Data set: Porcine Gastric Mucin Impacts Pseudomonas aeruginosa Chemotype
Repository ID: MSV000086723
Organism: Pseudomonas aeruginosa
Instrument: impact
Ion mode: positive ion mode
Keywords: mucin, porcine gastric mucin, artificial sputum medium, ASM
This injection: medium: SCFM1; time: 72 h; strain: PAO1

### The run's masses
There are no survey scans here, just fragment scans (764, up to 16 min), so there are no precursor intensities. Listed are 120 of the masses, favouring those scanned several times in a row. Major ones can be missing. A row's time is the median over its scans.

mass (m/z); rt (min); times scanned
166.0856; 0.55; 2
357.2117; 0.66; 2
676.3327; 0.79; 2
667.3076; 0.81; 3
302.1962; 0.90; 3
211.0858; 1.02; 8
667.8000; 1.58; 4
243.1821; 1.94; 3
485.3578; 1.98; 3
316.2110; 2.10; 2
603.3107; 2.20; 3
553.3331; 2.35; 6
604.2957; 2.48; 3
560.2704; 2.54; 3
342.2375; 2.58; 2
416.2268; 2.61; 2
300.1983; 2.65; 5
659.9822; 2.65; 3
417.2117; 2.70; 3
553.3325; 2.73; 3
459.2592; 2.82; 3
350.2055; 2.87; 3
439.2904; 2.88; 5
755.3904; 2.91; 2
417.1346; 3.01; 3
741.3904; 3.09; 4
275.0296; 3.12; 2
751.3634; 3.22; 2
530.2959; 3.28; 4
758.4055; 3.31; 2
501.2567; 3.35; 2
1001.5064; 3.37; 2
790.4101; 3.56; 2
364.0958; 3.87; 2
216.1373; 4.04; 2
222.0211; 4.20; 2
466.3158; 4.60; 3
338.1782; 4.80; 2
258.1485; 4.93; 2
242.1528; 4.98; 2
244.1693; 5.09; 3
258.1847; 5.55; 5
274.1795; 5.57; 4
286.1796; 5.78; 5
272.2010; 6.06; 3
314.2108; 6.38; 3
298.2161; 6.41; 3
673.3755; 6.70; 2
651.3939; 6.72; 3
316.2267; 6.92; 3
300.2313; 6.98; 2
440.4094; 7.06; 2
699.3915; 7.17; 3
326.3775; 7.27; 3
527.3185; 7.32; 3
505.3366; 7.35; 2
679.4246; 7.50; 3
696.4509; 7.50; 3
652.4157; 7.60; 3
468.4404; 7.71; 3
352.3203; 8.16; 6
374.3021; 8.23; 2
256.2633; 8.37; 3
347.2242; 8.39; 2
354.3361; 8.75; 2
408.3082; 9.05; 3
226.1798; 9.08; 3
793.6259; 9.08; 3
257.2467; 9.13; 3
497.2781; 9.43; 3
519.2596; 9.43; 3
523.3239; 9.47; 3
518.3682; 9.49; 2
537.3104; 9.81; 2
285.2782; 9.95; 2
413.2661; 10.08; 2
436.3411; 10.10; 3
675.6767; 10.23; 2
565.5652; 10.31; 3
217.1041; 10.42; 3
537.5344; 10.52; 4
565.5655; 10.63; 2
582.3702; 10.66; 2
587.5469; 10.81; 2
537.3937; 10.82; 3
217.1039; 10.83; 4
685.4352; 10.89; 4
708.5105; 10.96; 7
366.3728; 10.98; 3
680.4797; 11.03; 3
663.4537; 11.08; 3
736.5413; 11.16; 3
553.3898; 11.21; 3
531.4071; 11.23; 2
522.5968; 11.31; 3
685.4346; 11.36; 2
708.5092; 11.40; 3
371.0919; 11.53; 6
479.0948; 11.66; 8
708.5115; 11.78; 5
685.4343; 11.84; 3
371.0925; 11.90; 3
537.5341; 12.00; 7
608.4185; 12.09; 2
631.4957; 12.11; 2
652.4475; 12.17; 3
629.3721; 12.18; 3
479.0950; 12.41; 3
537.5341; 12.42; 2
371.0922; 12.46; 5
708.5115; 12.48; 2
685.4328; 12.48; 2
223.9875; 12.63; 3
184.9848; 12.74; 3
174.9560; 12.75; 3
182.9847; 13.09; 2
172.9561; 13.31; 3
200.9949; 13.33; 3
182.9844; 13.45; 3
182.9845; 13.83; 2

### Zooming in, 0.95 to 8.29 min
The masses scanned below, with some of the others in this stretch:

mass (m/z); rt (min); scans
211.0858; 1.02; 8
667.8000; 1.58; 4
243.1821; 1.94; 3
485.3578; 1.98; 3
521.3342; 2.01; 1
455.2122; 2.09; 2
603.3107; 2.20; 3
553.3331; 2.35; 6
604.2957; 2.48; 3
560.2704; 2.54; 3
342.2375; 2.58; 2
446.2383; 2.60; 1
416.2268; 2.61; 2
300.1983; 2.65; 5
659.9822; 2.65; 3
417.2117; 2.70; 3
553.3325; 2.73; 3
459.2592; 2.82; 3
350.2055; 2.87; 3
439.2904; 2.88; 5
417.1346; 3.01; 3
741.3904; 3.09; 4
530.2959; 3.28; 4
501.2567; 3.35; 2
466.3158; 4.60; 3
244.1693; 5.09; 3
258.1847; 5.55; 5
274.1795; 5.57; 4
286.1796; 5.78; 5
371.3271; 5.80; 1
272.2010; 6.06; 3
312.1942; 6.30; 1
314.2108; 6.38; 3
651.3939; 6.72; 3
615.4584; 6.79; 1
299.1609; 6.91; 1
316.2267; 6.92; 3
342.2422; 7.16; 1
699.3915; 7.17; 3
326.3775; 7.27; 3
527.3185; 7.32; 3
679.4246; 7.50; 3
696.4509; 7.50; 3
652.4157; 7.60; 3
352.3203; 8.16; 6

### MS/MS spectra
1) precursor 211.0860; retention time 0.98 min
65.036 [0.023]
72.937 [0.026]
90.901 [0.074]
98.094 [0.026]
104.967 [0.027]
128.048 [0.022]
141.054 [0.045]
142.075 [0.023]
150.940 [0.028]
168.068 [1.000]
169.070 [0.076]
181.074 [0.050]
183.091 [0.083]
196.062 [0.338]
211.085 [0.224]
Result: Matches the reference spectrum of Pyocyanin. Formula C13H10N2O, ion [M+H]+, structure Cn1c2cccc(=O)c-2nc2ccccc21. Alternative with the same formula: 2-Methoxyphenazine (COc1ccc2nc3ccccc3nc2c1).
Peak assignments: 211.085 C13H11N2O+ (precursor); 196.062 C12H8N2O+•; 183.091 C12H11N2+ (CO lost); 181.074 C12H9N2+ (CH2O lost); 168.068 C11H8N2+•

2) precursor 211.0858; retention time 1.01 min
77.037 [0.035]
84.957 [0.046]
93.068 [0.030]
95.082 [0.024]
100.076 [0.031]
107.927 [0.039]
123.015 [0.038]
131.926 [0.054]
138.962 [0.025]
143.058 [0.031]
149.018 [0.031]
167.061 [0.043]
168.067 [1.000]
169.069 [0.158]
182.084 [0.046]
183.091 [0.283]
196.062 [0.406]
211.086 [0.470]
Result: Level 2: Pyocyanin | C13H10N2O | [M+H]+ | c1cccc2nc3c(=O)cccc-3n(C)c12. Class: Diazanaphthalenes.
Peak assignments: 211.086 C13H11N2O+ (precursor); 196.062 C12H8N2O+•; 183.091 C12H11N2+ (CO lost); 168.067 C11H8N2+•; 167.061 C11H7N2+ (C2H4O lost)

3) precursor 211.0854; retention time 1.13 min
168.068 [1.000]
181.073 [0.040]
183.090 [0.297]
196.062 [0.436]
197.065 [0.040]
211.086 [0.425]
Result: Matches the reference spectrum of Pyocyanin. Formula C13H10N2O, ion [M+H]+, structure Cn1c2cccc(=O)c-2nc2ccccc21.
Peak assignments: 211.086 C13H11N2O+ (precursor); 196.062 C12H8N2O+•; 168.068 C11H8N2+•

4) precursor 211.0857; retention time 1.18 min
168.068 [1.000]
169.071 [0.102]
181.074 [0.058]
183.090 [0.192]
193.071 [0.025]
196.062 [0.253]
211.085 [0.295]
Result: Neutral formula C13H10N2O ([M+H]+); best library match Pyocyanin, SMILES c12cccc(=O)c-1nc1ccccc1n2C.
Peak assignments: 211.085 C13H11N2O+ (precursor); 196.062 C12H8N2O+•; 183.090 C12H11N2+ (CO lost); 168.068 C11H8N2+•

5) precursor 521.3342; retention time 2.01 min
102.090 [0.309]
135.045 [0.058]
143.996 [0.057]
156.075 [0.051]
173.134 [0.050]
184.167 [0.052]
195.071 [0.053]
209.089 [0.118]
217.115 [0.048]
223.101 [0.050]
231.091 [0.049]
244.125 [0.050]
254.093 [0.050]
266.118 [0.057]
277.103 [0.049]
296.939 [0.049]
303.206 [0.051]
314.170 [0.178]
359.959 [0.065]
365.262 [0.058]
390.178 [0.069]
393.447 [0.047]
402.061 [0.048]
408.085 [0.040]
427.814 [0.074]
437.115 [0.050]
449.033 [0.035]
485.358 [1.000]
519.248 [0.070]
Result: Mass differences fit HCl to 485.358. Fragments with one fitting formula: 156.075 C6H10N3O2+. Formula: undetermined. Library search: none.

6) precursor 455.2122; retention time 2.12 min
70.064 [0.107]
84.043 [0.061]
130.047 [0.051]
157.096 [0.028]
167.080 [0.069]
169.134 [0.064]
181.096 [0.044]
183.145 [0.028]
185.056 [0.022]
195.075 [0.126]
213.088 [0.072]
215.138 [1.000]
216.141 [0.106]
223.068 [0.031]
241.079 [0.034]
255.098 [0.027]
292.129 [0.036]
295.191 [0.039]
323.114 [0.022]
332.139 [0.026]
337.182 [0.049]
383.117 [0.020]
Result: Ion C20H31N4O8+, likely [M+H]+ of C20H30N4O8; structure open. Class: Polypeptides.
Peak assignments: 215.138 C10H19N2O3+; 195.075 C9H11N2O3+; 181.096 C9H13N2O2+; 169.134 C9H17N2O+; 84.043 C4H6NO+; 70.064 C4H8N+
Possible structures for C20H30N4O8 [M+H]+ (probability): CC(C)C(NC(=O)C1CCCN1C(=O)C(CCC(=O)O)NC(=O)C1CCC(=O)N1)C(=O)O (in silico) 0.22; something else 0.78

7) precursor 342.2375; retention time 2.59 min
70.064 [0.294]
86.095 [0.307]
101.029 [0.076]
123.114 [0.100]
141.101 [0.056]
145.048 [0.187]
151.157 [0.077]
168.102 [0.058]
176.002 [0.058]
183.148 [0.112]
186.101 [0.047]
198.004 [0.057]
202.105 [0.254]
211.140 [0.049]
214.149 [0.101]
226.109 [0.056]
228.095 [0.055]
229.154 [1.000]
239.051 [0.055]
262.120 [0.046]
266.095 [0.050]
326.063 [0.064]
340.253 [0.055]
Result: Ion C17H32N3O4+, likely [M+H]+ of C17H31N3O4; structure open. Class: Carboxylic acids and derivatives.
Peak assignments: 229.154 C11H21N2O3+; 186.101 C11H12N3+; 183.148 C10H19N2O+; 168.102 C9H14NO2+; 145.048 C6H9O4+; 141.101 C7H13N2O+; 70.064 C4H8N+

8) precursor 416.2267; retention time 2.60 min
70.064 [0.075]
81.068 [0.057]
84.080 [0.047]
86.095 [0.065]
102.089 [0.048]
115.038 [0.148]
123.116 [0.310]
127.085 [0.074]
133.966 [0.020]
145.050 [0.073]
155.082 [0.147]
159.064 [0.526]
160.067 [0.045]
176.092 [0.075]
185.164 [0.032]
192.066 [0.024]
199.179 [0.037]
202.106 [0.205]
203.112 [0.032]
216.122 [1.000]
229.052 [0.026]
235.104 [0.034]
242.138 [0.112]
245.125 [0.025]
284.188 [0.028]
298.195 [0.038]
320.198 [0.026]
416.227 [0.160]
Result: Ion C20H34NO8+, likely [M+H]+ of C20H33NO8; structure open.
Peak assignments: 416.227 C20H34NO8+ (precursor); 242.138 C12H20NO4+; 216.122 C10H18NO4+; 202.106 C9H16NO4+; 159.064 C7H11O4+; 123.116 C9H15+; 115.038 C5H7O3+; 86.095 C5H12N+; 84.080 C5H10N+; 70.064 C4H8N+
Possible structures for C20H33NO8 [M+H]+ (probability): COC(=O)CCC(=O)OCCN1C(C)(C)CC(OC(=O)CCC(=O)O)CC1(C)C (in silico) 0.17; something else 0.83

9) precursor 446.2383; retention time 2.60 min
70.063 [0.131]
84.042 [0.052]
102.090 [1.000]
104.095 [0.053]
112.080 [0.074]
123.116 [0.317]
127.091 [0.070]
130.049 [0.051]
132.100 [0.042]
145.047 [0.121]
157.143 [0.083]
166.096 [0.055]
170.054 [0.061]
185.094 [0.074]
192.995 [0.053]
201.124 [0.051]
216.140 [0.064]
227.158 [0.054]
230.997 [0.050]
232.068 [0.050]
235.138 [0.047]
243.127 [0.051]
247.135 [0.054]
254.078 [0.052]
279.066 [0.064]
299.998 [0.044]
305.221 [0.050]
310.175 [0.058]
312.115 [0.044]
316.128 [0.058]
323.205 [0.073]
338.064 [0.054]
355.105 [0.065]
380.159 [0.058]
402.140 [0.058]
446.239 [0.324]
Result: Fragments with one fitting formula: 166.096 C8H12N3O+, 130.049 C5H8NO3+, 123.116 C9H15+. Formula: undetermined. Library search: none.

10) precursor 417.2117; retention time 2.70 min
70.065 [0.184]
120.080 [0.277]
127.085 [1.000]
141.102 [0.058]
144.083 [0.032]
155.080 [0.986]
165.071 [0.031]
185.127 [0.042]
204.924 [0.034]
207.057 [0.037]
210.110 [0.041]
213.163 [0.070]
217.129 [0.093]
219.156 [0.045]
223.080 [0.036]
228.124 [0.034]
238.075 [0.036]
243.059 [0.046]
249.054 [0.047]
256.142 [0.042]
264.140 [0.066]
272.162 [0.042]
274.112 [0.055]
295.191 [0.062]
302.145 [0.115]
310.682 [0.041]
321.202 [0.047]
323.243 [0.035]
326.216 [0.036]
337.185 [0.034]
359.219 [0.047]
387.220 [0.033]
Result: Ion C21H29N4O5+, likely [M+H]+ of C21H28N4O5; structure open. Class: Polypeptides.
Peak assignments: 256.142 C15H18N3O+; 217.129 C8H17N4O3+; 213.163 C16H21+; 185.127 C9H17N2O2+; 141.102 C7H13N2O+; 127.085 C6H11N2O+; 120.080 C8H10N+; 70.065 C4H8N+
Possible structures for C21H28N4O5 [M+H]+ (probability): NCC(=O)N1CCCC1C(=O)NC(Cc1ccccc1)C(=O)N1CCCC1C(=O)O (in silico) 0.21; something else 0.79

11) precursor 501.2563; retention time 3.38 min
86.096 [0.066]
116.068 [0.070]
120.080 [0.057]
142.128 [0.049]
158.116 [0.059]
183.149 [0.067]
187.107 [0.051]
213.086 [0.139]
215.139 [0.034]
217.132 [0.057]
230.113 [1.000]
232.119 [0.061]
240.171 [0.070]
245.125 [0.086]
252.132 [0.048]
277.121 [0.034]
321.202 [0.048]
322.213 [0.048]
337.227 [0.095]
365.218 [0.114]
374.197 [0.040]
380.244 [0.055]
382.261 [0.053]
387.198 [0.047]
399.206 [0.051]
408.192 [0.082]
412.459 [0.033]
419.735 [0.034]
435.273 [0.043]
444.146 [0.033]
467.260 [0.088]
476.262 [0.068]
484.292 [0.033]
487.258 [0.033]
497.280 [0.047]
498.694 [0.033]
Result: Fragments with one fitting formula: 120.080 C8H10N+, 86.096 C5H12N+. Formula: undetermined. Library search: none.

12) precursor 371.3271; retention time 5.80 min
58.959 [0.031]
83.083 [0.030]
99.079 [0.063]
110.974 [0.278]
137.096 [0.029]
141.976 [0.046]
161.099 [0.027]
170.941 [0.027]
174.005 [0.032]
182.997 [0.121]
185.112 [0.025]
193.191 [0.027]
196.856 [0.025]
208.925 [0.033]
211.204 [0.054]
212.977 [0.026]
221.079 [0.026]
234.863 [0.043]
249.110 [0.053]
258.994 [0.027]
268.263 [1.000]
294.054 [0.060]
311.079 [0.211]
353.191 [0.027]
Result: Ion formula probably C21H43N2O3+.
Peak assignments: 268.263 C17H34NO+; 211.204 C14H27O+; 99.079 C6H11O+

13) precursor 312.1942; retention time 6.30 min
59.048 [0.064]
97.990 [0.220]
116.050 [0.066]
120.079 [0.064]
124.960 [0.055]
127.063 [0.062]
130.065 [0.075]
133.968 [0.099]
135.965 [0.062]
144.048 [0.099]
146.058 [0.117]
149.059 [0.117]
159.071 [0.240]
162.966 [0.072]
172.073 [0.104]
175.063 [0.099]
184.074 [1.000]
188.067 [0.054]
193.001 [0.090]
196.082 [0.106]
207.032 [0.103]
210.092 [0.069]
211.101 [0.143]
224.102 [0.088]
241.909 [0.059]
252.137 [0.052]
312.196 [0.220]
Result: Fragments with one fitting formula: 130.065 C9H8N+, 116.050 C8H6N+. Formula candidates: C20H26NO2+ 0.39. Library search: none.

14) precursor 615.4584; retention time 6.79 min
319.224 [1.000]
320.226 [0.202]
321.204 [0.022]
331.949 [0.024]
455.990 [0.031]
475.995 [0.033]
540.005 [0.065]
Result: Ion formula probably C36H64NaO6+.

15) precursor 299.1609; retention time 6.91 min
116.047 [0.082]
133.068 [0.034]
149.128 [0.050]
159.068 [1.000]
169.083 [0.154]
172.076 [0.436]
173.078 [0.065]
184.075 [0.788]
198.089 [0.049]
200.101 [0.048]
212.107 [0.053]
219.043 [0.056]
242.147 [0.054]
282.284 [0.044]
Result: Fragments with one fitting formula: 149.128 C6H17N2O2+. Formula candidates: C15H19N6O+ 0.29. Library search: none.

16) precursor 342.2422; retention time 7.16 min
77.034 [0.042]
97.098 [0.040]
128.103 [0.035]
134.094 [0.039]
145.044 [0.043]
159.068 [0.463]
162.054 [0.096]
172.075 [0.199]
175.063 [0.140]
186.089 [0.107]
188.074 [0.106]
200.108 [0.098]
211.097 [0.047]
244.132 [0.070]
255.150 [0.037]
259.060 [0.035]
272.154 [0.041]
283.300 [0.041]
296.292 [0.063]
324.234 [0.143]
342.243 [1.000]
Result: Ion formula probably C22H32NO2+. A better scan would help confirm this.
Peak assignments: 342.243 C22H32NO2+ (precursor); 244.132 C15H18NO2+ (C7H14 lost); 175.063 C10H9NO2+•; 172.075 C11H10NO+; 162.054 C9H8NO2+; 159.068 C10H9NO+•

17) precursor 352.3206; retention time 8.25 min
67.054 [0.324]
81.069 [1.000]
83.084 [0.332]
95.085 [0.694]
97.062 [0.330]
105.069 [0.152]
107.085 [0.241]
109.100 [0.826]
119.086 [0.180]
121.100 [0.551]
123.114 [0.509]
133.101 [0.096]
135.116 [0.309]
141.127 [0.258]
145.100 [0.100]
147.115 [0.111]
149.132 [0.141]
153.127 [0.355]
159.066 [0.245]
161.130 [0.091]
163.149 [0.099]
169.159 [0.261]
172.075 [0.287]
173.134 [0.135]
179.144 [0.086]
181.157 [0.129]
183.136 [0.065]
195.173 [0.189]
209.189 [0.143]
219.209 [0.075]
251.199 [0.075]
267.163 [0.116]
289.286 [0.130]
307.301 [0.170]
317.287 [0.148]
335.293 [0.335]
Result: Ion formula C22H42NO2+; adduct and structure open.
Peak assignments: 335.293 C22H39O2+ (NH3 lost); 251.199 C16H27O2+; 219.209 C16H27+; 209.189 C14H25O+; 195.173 C13H23O+; 181.157 C12H21O+; 169.159 C11H21O+; 153.127 C10H17O+; 149.132 C11H17+; 145.100 C11H13+; 141.127 C9H17O+; 135.116 C10H15+; 133.101 C10H13+; 121.100 C9H13+; 109.100 C8H13+; 107.085 C8H11+; 105.069 C8H9+; 95.085 C7H11+; 67.054 C5H7+

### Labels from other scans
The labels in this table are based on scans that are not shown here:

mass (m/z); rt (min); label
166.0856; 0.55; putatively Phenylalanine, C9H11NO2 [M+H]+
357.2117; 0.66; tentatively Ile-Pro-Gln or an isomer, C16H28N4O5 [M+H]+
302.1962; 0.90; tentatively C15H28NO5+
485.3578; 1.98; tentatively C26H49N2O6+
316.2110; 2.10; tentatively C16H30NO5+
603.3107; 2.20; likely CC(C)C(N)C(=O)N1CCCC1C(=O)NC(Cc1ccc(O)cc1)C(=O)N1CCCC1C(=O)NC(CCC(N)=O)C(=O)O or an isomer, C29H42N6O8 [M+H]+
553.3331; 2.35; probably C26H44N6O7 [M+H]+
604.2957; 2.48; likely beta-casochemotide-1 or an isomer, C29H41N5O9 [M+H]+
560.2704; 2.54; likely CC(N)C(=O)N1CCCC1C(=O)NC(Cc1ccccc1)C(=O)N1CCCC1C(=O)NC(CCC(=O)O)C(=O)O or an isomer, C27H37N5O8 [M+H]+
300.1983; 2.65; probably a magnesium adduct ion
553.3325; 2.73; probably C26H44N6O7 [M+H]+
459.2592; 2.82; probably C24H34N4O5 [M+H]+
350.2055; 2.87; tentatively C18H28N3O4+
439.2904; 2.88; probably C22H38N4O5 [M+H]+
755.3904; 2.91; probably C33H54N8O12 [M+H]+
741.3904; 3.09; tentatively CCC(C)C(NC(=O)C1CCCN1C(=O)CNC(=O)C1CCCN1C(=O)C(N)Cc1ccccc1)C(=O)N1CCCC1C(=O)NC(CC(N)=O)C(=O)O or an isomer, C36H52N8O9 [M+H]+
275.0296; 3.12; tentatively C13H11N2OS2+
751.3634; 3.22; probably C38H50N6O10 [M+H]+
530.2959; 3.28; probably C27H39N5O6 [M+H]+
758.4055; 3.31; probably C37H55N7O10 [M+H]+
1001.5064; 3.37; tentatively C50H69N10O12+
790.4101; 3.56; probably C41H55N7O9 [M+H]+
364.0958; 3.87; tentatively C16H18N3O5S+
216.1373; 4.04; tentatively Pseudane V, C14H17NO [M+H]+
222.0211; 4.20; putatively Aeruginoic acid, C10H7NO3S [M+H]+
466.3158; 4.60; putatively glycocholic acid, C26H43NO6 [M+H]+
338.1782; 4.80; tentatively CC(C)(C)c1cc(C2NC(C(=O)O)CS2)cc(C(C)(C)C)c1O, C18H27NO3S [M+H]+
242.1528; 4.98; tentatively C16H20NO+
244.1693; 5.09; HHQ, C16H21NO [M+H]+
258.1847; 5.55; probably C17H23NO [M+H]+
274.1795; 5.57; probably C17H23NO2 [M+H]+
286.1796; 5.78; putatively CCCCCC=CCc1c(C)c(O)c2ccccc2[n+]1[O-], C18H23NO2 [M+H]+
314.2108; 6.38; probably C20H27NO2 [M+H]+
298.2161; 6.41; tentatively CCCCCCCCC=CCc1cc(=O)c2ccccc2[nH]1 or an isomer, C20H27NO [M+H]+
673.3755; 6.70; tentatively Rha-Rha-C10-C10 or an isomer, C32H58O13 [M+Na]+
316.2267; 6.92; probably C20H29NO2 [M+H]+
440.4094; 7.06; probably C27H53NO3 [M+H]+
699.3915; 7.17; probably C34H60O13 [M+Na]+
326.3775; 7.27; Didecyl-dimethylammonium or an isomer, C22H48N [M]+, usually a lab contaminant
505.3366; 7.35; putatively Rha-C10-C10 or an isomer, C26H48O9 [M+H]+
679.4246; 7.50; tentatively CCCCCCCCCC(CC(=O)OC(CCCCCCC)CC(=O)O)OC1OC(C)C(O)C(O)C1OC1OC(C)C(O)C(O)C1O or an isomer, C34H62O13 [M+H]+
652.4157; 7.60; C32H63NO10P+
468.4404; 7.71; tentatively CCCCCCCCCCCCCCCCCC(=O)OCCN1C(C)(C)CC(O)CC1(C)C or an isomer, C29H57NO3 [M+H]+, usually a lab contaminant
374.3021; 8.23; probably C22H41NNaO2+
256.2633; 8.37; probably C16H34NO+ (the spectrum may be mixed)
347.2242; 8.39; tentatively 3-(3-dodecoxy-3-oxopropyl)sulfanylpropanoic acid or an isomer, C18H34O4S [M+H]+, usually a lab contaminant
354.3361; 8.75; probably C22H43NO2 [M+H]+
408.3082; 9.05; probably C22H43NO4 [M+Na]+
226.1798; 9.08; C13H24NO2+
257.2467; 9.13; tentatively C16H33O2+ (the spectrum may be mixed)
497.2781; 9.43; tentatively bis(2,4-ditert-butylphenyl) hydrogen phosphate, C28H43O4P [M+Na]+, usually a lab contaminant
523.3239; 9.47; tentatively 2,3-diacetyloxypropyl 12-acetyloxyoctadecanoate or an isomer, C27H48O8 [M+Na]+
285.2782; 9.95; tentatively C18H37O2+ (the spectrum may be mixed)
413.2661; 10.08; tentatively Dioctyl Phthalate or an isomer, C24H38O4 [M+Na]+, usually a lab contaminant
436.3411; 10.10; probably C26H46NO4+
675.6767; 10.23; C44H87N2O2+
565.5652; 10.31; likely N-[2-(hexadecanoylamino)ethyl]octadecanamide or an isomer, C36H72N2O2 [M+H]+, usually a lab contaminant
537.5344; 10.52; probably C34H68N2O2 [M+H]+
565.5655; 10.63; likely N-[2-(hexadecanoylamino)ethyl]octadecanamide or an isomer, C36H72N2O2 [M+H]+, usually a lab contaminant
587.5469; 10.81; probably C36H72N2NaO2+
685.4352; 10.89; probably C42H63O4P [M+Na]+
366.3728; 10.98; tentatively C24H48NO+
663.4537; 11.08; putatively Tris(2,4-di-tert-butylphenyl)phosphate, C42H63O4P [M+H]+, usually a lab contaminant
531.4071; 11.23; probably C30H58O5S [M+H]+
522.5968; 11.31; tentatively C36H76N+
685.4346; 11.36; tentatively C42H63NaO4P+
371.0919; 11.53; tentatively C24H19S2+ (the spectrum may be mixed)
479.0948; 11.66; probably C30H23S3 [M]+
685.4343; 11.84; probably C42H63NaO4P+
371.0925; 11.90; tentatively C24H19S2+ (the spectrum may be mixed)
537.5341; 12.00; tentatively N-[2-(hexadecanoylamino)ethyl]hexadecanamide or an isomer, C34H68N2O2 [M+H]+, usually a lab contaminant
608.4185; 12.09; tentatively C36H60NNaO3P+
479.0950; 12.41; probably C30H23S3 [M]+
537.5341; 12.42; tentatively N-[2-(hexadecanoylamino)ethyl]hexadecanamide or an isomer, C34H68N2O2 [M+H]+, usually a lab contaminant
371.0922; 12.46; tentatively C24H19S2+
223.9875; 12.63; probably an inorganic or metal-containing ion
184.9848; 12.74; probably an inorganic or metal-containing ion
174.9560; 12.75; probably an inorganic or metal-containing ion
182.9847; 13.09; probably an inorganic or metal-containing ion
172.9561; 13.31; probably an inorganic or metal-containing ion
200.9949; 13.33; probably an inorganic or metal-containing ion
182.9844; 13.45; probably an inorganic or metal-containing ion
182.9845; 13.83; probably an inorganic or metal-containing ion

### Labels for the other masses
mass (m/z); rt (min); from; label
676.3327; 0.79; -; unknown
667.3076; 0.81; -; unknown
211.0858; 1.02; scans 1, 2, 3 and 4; putatively Pyocyanin or an isomer, C13H10N2O [M+H]+
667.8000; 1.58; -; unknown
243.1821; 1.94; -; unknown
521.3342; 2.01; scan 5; unknown
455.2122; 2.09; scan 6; probably C20H30N4O8 [M+H]+
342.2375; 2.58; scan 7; probably C17H31N3O4 [M+H]+
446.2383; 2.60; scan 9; unknown
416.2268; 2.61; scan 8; probably C20H33NO8 [M+H]+
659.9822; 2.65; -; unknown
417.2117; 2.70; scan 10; probably C21H28N4O5 [M+H]+
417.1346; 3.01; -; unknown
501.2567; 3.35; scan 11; unknown
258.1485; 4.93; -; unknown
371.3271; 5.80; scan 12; tentatively C21H43N2O3+
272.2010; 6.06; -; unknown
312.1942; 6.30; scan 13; unknown
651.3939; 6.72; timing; probably [M+H]+ of the molecule that gives 673.3755 (tentatively Rha-Rha-C10-C10 or an isomer)
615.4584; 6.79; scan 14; tentatively C36H64NaO6+
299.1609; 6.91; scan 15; unknown
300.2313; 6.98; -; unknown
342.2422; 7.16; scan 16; tentatively C22H32NO2+
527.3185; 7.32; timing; probably [M+Na]+ of the molecule that gives 505.3366 (putatively Rha-C10-C10 or an isomer)
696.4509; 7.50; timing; probably [M+NH4]+ of the molecule that gives 679.4246 (C34H62O13)
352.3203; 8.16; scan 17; C22H42NO2+
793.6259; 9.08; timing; probably [2M+Na]+ of the molecule that gives 408.3082 (C22H43NO4)
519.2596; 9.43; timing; probably [M+2Na-H]+ of the molecule that gives 497.2781 (C28H43O4P), usually a lab contaminant
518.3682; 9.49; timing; probably [M+NH4]+ of the molecule that gives 523.3239 (C27H48O8)
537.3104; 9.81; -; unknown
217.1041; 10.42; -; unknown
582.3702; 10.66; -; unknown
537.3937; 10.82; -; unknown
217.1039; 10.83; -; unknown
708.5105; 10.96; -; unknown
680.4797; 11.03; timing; probably [M+NH4]+ of the molecule that gives 663.4537 (putatively Tris(2,4-di-tert-butylphenyl)phosphate), usually a lab contaminant
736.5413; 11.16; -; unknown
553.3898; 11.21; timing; probably [M+Na]+ of the molecule that gives 531.4071 (C30H58O5S)
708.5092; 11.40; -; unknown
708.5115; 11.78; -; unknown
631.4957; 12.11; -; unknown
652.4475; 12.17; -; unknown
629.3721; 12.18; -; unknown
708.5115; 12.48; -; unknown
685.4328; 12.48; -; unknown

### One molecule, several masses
- At 6.70 min, 2 masses probably come from one molecule, tentatively Rha-Rha-C10-C10 or an isomer (C32H58O13): 673.3755 [M+Na]+ and 651.3939 [M+H]+.
- At 7.35 min, 2 masses probably come from one molecule, putatively Rha-C10-C10 or an isomer (C26H48O9): 505.3366 [M+H]+ and 527.3185 [M+Na]+.
- At 7.50 min, 2 masses probably come from one molecule, tentatively CCCCCCCCCC(CC(=O)OC(CCCCCCC)CC(=O)O)OC1OC(C)C(O)C(O)C1OC1OC(C)C(O)C(O)C1O or an isomer (C34H62O13): 679.4246 [M+H]+ and 696.4509 [M+NH4]+.
- At 9.05 min, 2 masses probably come from one molecule, C22H43NO4: 408.3082 [M+Na]+ and 793.6259 [2M+Na]+.
- At 9.43 min, 2 masses probably come from one molecule, tentatively bis(2,4-ditert-butylphenyl) hydrogen phosphate (C28H43O4P), usually a lab contaminant: 497.2781 [M+Na]+ and 519.2596 [M+2Na-H]+.
- At 9.47 min, 2 masses probably come from one molecule, tentatively 2,3-diacetyloxypropyl 12-acetyloxyoctadecanoate or an isomer (C27H48O8): 523.3239 [M+Na]+ and 518.3682 [M+NH4]+.
- At 11.08 min, 2 masses probably come from one molecule, putatively Tris(2,4-di-tert-butylphenyl)phosphate (C42H63O4P), usually a lab contaminant: 663.4537 [M+H]+ and 680.4797 [M+NH4]+.
- At 11.23 min, 2 masses probably come from one molecule, C30H58O5S: 531.4071 [M+H]+ and 553.3898 [M+Na]+.